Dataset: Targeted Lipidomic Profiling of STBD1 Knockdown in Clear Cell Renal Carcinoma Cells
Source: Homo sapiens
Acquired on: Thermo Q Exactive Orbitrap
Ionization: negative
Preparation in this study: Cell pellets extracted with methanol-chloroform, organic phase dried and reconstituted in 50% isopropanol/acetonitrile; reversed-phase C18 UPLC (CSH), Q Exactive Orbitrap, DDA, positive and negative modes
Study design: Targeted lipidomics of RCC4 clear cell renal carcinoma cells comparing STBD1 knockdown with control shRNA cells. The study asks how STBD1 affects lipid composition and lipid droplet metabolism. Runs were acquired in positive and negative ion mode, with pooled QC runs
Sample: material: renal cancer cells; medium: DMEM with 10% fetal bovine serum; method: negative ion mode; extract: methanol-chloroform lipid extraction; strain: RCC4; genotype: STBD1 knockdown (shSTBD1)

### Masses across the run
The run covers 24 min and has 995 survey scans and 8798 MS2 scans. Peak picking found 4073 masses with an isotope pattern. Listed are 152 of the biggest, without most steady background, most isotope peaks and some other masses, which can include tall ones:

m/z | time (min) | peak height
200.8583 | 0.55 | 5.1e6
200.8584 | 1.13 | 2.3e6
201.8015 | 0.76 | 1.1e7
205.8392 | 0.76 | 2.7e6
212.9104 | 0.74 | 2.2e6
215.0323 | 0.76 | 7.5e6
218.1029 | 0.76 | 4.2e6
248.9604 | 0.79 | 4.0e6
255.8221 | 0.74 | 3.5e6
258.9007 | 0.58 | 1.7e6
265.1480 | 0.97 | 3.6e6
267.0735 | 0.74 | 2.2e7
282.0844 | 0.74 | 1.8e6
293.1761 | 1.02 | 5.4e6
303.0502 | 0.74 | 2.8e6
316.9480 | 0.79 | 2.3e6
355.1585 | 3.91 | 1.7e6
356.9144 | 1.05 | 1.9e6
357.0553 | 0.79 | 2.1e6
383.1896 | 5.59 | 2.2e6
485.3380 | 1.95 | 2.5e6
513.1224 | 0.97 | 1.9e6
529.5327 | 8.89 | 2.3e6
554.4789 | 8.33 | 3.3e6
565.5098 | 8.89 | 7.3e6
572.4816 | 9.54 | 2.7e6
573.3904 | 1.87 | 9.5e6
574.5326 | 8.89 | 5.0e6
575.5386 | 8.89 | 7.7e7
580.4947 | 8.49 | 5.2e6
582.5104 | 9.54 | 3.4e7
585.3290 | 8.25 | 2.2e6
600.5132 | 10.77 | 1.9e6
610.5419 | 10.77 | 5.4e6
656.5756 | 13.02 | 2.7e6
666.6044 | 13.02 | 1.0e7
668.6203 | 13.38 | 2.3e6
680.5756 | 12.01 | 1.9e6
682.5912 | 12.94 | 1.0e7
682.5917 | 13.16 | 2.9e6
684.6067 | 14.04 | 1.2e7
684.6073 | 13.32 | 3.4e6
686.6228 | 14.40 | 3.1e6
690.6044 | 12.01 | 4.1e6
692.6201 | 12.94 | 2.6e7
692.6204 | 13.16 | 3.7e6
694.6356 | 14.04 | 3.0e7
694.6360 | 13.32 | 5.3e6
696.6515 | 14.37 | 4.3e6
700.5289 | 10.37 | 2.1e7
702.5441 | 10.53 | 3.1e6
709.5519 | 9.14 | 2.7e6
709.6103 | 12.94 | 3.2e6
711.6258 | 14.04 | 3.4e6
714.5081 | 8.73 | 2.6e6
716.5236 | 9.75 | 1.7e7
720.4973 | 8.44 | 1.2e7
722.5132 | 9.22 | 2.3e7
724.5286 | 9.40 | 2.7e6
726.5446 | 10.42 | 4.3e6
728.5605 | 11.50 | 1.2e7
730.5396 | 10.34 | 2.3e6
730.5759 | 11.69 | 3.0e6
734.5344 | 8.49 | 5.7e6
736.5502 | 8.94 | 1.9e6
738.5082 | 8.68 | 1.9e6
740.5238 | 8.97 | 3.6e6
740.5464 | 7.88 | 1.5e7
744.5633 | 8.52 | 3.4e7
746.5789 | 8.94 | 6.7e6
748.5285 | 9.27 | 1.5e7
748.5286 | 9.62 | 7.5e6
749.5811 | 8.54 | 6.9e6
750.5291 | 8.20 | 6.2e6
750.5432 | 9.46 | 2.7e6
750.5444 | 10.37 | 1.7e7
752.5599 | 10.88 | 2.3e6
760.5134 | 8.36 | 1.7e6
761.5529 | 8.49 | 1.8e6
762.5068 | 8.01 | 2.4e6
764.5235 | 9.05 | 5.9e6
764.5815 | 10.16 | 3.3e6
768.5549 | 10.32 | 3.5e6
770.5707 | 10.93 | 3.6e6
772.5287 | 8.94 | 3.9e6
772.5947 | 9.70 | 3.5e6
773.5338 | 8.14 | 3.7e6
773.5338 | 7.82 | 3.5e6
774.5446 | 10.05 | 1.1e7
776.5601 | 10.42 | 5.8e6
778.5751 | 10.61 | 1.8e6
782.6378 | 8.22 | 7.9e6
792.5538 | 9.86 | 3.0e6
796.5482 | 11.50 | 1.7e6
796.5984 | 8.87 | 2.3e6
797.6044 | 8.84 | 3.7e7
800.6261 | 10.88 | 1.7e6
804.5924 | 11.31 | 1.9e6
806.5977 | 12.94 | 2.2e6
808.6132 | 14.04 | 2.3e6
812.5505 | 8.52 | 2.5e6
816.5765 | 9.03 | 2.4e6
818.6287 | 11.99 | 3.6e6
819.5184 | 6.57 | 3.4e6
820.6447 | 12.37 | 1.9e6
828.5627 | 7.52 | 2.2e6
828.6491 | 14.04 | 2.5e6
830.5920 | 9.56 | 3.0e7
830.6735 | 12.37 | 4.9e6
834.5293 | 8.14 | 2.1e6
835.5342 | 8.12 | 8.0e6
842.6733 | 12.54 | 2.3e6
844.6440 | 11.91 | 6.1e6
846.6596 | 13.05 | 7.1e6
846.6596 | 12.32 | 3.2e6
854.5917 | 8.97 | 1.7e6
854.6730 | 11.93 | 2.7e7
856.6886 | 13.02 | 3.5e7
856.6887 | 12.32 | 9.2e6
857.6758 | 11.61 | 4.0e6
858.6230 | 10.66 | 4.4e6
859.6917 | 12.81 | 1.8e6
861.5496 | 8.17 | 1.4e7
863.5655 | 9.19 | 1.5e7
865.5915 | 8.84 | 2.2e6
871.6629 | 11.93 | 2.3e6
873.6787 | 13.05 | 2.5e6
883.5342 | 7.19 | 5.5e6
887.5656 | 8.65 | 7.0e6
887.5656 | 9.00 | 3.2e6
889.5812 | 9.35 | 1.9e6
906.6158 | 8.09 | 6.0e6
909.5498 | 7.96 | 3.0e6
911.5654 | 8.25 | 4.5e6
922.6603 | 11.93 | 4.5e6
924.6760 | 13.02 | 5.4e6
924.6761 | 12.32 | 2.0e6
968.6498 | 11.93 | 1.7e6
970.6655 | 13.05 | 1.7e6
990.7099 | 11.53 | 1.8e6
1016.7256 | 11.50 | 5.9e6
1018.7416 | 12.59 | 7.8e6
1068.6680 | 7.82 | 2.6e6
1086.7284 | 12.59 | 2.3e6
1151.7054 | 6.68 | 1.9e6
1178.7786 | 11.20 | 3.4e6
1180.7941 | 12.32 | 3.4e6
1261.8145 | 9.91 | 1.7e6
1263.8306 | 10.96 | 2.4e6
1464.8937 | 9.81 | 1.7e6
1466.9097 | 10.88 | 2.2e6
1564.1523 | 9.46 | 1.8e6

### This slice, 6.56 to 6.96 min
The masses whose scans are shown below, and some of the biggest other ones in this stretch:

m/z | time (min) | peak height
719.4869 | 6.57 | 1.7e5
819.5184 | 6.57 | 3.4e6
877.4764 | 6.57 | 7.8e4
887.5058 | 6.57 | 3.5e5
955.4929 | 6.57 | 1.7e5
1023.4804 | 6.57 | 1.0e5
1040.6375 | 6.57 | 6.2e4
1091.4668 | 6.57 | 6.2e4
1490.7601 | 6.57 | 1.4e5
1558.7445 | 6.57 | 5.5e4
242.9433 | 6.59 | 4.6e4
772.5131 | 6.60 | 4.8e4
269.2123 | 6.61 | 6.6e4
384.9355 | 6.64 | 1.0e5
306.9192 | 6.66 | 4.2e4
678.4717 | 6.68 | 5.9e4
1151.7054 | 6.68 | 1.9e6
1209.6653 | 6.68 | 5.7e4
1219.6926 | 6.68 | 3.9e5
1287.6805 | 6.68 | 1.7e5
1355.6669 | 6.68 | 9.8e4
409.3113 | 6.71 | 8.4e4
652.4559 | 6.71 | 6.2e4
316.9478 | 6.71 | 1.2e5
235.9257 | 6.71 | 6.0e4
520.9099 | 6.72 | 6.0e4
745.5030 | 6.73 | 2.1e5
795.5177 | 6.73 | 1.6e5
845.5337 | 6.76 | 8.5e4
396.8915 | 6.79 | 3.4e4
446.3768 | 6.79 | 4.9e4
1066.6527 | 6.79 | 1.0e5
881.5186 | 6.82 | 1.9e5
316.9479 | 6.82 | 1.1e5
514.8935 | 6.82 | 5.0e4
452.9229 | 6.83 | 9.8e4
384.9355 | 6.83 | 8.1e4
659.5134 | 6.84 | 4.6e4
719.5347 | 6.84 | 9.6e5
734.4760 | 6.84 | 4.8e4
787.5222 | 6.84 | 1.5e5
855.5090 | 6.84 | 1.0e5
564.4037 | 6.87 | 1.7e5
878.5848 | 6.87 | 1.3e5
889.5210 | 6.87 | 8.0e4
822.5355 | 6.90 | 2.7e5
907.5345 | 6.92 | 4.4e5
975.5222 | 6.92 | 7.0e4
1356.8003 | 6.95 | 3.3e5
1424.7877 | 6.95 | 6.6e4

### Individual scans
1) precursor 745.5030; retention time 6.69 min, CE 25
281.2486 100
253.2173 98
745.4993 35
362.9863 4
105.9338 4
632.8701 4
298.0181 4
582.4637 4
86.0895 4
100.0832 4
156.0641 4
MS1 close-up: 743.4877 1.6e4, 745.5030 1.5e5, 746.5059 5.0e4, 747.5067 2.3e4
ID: Best ion formula, uncertain: C40H74O10P-.
Annotated peaks:
  m/z 253.2173 C16H29O2-
  m/z 281.2486 C18H33O2-
  m/z 745.4993 precursor

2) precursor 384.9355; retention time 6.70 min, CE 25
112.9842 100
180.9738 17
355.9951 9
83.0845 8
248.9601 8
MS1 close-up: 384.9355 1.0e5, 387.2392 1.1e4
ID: Likely salt cluster ion: C6O6F9Na2-.

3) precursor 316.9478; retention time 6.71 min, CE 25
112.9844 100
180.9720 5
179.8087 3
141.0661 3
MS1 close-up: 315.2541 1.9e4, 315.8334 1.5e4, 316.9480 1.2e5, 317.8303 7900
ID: Likely inorganic or metal-containing ion.

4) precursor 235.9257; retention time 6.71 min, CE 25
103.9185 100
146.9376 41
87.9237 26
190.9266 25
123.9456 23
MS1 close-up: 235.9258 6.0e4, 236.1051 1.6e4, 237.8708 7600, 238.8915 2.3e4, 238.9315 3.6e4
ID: Likely inorganic or metal-containing ion.

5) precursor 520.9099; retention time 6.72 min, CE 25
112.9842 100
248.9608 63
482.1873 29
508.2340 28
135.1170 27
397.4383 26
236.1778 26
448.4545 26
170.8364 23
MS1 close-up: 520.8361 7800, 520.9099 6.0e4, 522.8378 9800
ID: Likely inorganic or metal-containing ion. This scan alone may not settle the call.

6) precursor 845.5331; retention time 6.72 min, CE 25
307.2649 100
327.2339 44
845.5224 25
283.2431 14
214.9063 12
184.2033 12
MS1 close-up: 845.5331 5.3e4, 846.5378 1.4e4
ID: Best ion formula, uncertain: C48H78O10P-.
Annotated peaks:
  m/z 283.2431 C21H31-
  m/z 307.2649 C20H35O2-

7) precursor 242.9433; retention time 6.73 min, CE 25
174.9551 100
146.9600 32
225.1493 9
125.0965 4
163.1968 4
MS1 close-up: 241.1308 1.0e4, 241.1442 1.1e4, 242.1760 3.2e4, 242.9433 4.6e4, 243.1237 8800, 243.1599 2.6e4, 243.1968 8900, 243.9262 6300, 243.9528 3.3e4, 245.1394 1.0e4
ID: Likely inorganic or metal-containing ion.

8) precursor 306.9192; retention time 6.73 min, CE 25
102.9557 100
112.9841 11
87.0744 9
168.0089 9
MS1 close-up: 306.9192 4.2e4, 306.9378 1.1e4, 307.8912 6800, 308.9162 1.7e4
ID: Likely inorganic or metal-containing ion.

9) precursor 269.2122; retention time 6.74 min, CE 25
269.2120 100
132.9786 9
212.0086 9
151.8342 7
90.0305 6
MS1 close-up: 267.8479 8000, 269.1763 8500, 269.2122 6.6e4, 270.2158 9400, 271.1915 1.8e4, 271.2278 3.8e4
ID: The ion is C16H29O3-. This scan alone may not settle the call.

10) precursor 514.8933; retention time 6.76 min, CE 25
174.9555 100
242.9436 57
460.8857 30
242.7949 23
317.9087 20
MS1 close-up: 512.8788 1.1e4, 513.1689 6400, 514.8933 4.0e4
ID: Likely inorganic or metal-containing ion.

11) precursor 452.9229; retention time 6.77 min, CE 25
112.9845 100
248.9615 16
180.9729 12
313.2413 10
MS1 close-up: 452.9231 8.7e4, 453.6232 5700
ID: Likely inorganic or metal-containing ion.

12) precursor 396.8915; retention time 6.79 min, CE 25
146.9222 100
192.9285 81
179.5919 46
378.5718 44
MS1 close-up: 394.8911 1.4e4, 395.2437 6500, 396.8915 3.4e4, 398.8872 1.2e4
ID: Likely inorganic or metal-containing ion. This scan alone may not settle the call.

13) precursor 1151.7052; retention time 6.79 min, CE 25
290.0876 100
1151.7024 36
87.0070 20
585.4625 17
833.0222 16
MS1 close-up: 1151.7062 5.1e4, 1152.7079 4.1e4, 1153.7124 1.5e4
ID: Tentatively GM3 d18:1/16:0, CCCCCCCCCCCCCC=CC(O)C(COC1OC(CO)C(OC2OC(CO)C(O)C(OC3(C(=O)O)CC(O)C(NC(C)=O)C(C(O)C(O)CO)O3)C2O)C(O)C1O)NC(=O)CCCCCCCCCCCCCCC or a related isomer (C57H104N2O21, [M-H]-). Class: Sphingolipids.
Annotated peaks:
  m/z 290.0876 C11H16NO8-
  m/z 1151.7024 precursor
Structure candidates for C57H104N2O21 [M-H]-, most likely first:
  GM3 d18:1/16:0, CCCCCCCCCCCCCC=CC(O)C(COC1OC(CO)C(OC2OC(CO)C(O)C(OC3(C(=O)O)CC(O)C(NC(C)=O)C(C(O)C(O)CO)O3)C2O)C(O)C1O)NC(=O)CCCCCCCCCCCCCCC 0.40
  GM3 d20:1/14:0, CCCCCCCCCCCCCCCC=CC(O)C(COC1OC(CO)C(OC2OC(CO)C(O)C(OC3(C(=O)O)CC(O)C(NC(C)=O)C(C(O)C(O)CO)O3)C2O)C(O)C1O)NC(=O)CCCCCCCCCCCCC 0.14
  GM3 d18:0/16:1, CCCCCCC=CCCCCCCCC(=O)NC(COC1OC(CO)C(OC2OC(CO)C(O)C(OC3(C(=O)O)CC(O)C(NC(C)=O)C(C(O)C(O)CO)O3)C2O)C(O)C1O)C(O)CCCCCCCCCCCCCCC 0.10
  GM3 d20:0/14:1, CCCCC=CCCCCCCCC(=O)NC(COC1OC(CO)C(OC2OC(CO)C(O)C(OC3(C(=O)O)CC(O)C(NC(C)=O)C(C(O)C(O)CO)O3)C2O)C(O)C1O)C(O)CCCCCCCCCCCCCCCCC 0.08
  none of these 0.28

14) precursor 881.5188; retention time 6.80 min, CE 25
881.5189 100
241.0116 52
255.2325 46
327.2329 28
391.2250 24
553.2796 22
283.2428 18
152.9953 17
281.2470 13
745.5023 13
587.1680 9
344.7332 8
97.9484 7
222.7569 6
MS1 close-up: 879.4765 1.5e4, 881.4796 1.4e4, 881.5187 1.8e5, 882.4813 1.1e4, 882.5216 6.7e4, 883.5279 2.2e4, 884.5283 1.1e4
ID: Fragments are those of a phosphatidylinositol. Mass fits PI 16:0_22:6, C47H79O13P, as [M-H]-.
Annotated peaks:
  m/z 152.9953 C3H6O5P-
  m/z 241.0116 C6H10O8P-
  m/z 255.2325 C16H31O2-
  m/z 283.2428 C21H31-
  m/z 327.2329 C22H31O2-
  m/z 391.2250 C19H36O6P-
  m/z 553.2796 C25H46O11P-
  m/z 745.5023 C40H74O10P-
  m/z 881.5189 precursor

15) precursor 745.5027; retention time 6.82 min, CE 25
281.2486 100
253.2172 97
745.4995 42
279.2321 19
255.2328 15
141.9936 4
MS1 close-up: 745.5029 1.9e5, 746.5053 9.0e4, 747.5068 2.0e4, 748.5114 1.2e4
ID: Likely formula C40H75O10P ([M-H]-, ion C40H74O10P-). Class: Glycerophospholipids.
Annotated peaks:
  m/z 253.2172 C16H29O2-
  m/z 255.2328 C16H31O2-
  m/z 279.2321 C18H31O2-
  m/z 281.2486 C18H33O2-
  m/z 745.4995 precursor

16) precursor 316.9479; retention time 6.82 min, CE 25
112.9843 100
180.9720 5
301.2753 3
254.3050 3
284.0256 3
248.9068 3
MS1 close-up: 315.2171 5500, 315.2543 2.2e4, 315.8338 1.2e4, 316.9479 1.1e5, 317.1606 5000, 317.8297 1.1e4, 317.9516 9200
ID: Likely inorganic or metal-containing ion.

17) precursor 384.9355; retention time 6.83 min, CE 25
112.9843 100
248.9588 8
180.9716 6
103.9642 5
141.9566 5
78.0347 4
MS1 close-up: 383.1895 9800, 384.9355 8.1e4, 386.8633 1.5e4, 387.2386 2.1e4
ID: Likely salt cluster ion: C6O6F9Na2-.

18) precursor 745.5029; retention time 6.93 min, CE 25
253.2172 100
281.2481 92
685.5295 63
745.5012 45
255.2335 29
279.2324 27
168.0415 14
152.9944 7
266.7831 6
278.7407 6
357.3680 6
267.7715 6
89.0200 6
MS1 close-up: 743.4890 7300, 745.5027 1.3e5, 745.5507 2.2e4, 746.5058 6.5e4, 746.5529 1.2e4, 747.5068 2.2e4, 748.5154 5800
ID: The fragments point to phosphatidylglycerol (or its isomer BMP): PG 16:1_18:1, C40H75O10P, [M-H]-.
Annotated peaks:
  m/z 253.2172 C16H29O2-
  m/z 255.2335 C16H31O2-
  m/z 279.2324 C18H31O2-
  m/z 281.2481 C18H33O2-
  m/z 745.5012 precursor

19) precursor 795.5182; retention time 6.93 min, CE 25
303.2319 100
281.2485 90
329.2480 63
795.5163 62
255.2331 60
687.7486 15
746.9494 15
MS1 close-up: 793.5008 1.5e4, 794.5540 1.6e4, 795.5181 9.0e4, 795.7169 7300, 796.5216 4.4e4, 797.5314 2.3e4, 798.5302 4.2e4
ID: Best ion formula, uncertain: C44H76O10P-.
Annotated peaks:
  m/z 255.2331 C16H31O2-
  m/z 281.2485 C18H33O2-
  m/z 303.2319 C20H31O2-
  m/z 329.2480 C22H33O2-
  m/z 795.5163 precursor

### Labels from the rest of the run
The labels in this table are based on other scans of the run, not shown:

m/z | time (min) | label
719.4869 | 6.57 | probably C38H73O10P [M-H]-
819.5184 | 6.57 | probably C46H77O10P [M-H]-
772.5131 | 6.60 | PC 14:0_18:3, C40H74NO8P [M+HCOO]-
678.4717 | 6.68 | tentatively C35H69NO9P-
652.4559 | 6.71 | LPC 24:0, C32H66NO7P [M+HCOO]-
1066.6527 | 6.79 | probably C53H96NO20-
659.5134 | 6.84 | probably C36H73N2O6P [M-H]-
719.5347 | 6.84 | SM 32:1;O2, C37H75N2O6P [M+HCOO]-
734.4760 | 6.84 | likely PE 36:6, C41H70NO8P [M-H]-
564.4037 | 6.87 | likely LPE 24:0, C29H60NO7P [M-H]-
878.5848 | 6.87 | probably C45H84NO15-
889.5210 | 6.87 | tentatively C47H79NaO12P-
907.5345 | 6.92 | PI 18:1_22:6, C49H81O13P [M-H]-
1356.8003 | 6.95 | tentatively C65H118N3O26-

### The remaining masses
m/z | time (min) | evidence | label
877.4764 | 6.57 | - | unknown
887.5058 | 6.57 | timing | probably [M-H+HCOONa]- of the molecule that gives 819.5184 (C46H77O10P)
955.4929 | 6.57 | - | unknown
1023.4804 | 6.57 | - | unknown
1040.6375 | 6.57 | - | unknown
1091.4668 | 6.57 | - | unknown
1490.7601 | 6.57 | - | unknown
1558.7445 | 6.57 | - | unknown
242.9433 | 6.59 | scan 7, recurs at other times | probably an inorganic or metal-containing ion (perhaps background, or a peak's tail)
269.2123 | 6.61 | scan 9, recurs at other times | probably C16H29O3- (perhaps background, or a peak's tail)
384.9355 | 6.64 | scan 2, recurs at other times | probably a salt cluster ion (perhaps background, or a peak's tail)
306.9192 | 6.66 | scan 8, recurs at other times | probably an inorganic or metal-containing ion (perhaps background, or a peak's tail)
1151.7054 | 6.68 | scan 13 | tentatively GM3 d18:1/16:0 or an isomer, C57H104N2O21 [M-H]-
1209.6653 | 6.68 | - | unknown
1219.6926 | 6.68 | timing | probably [M-H+HCOONa]- of the molecule that gives 1151.7054 (tentatively GM3 d18:1/16:0 or an isomer)
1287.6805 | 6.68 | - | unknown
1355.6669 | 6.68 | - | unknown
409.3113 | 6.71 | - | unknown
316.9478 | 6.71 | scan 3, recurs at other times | probably an inorganic or metal-containing ion (perhaps background, or a peak's tail)
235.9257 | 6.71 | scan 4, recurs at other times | probably an inorganic or metal-containing ion (perhaps background, or a peak's tail)
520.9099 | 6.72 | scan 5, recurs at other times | probably an inorganic or metal-containing ion (perhaps background, or a peak's tail)
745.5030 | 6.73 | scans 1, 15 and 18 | PG 16:1_18:1 or its isomer BMP, C40H75O10P [M-H]-
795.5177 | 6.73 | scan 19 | tentatively C44H76O10P-
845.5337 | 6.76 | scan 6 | tentatively C48H78O10P-
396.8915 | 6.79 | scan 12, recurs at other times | probably an inorganic or metal-containing ion (perhaps background, or a peak's tail)
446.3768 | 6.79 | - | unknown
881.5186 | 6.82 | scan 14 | PI 16:0_22:6, C47H79O13P [M-H]-
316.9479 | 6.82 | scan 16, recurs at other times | probably an inorganic or metal-containing ion (perhaps background, or a peak's tail)
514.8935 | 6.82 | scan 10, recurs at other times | probably an inorganic or metal-containing ion (perhaps background, or a peak's tail)
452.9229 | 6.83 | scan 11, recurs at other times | probably an inorganic or metal-containing ion (perhaps background, or a peak's tail)
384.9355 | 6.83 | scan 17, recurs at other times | probably a salt cluster ion (perhaps background, or a peak's tail)
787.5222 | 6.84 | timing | probably [M+HCOO+HCOONa]- of the molecule that gives 719.5347 (SM 32:1;O2)
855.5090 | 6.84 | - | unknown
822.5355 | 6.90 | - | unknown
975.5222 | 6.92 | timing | probably [M-H+HCOONa]- of the molecule that gives 907.5345 (PI 18:1_22:6)
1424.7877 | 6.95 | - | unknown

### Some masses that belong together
- At 6.57 min, 2 masses probably come from one molecule, C46H77O10P: 819.5184 [M-H]- and 887.5058 [M-H+HCOONa]-.
- At 6.68 min, 2 masses probably come from one molecule, tentatively GM3 d18:1/16:0 or an isomer (C57H104N2O21): 1151.7054 [M-H]- and 1219.6926 [M-H+HCOONa]-.
- At 6.84 min, 2 masses probably come from one molecule, SM 32:1;O2 (C37H75N2O6P): 719.5347 [M+HCOO]- and 787.5222 [M+HCOO+HCOONa]-.
- At 6.92 min, 2 masses probably come from one molecule, PI 18:1_22:6 (C49H81O13P): 907.5345 [M-H]- and 975.5222 [M-H+HCOONa]-.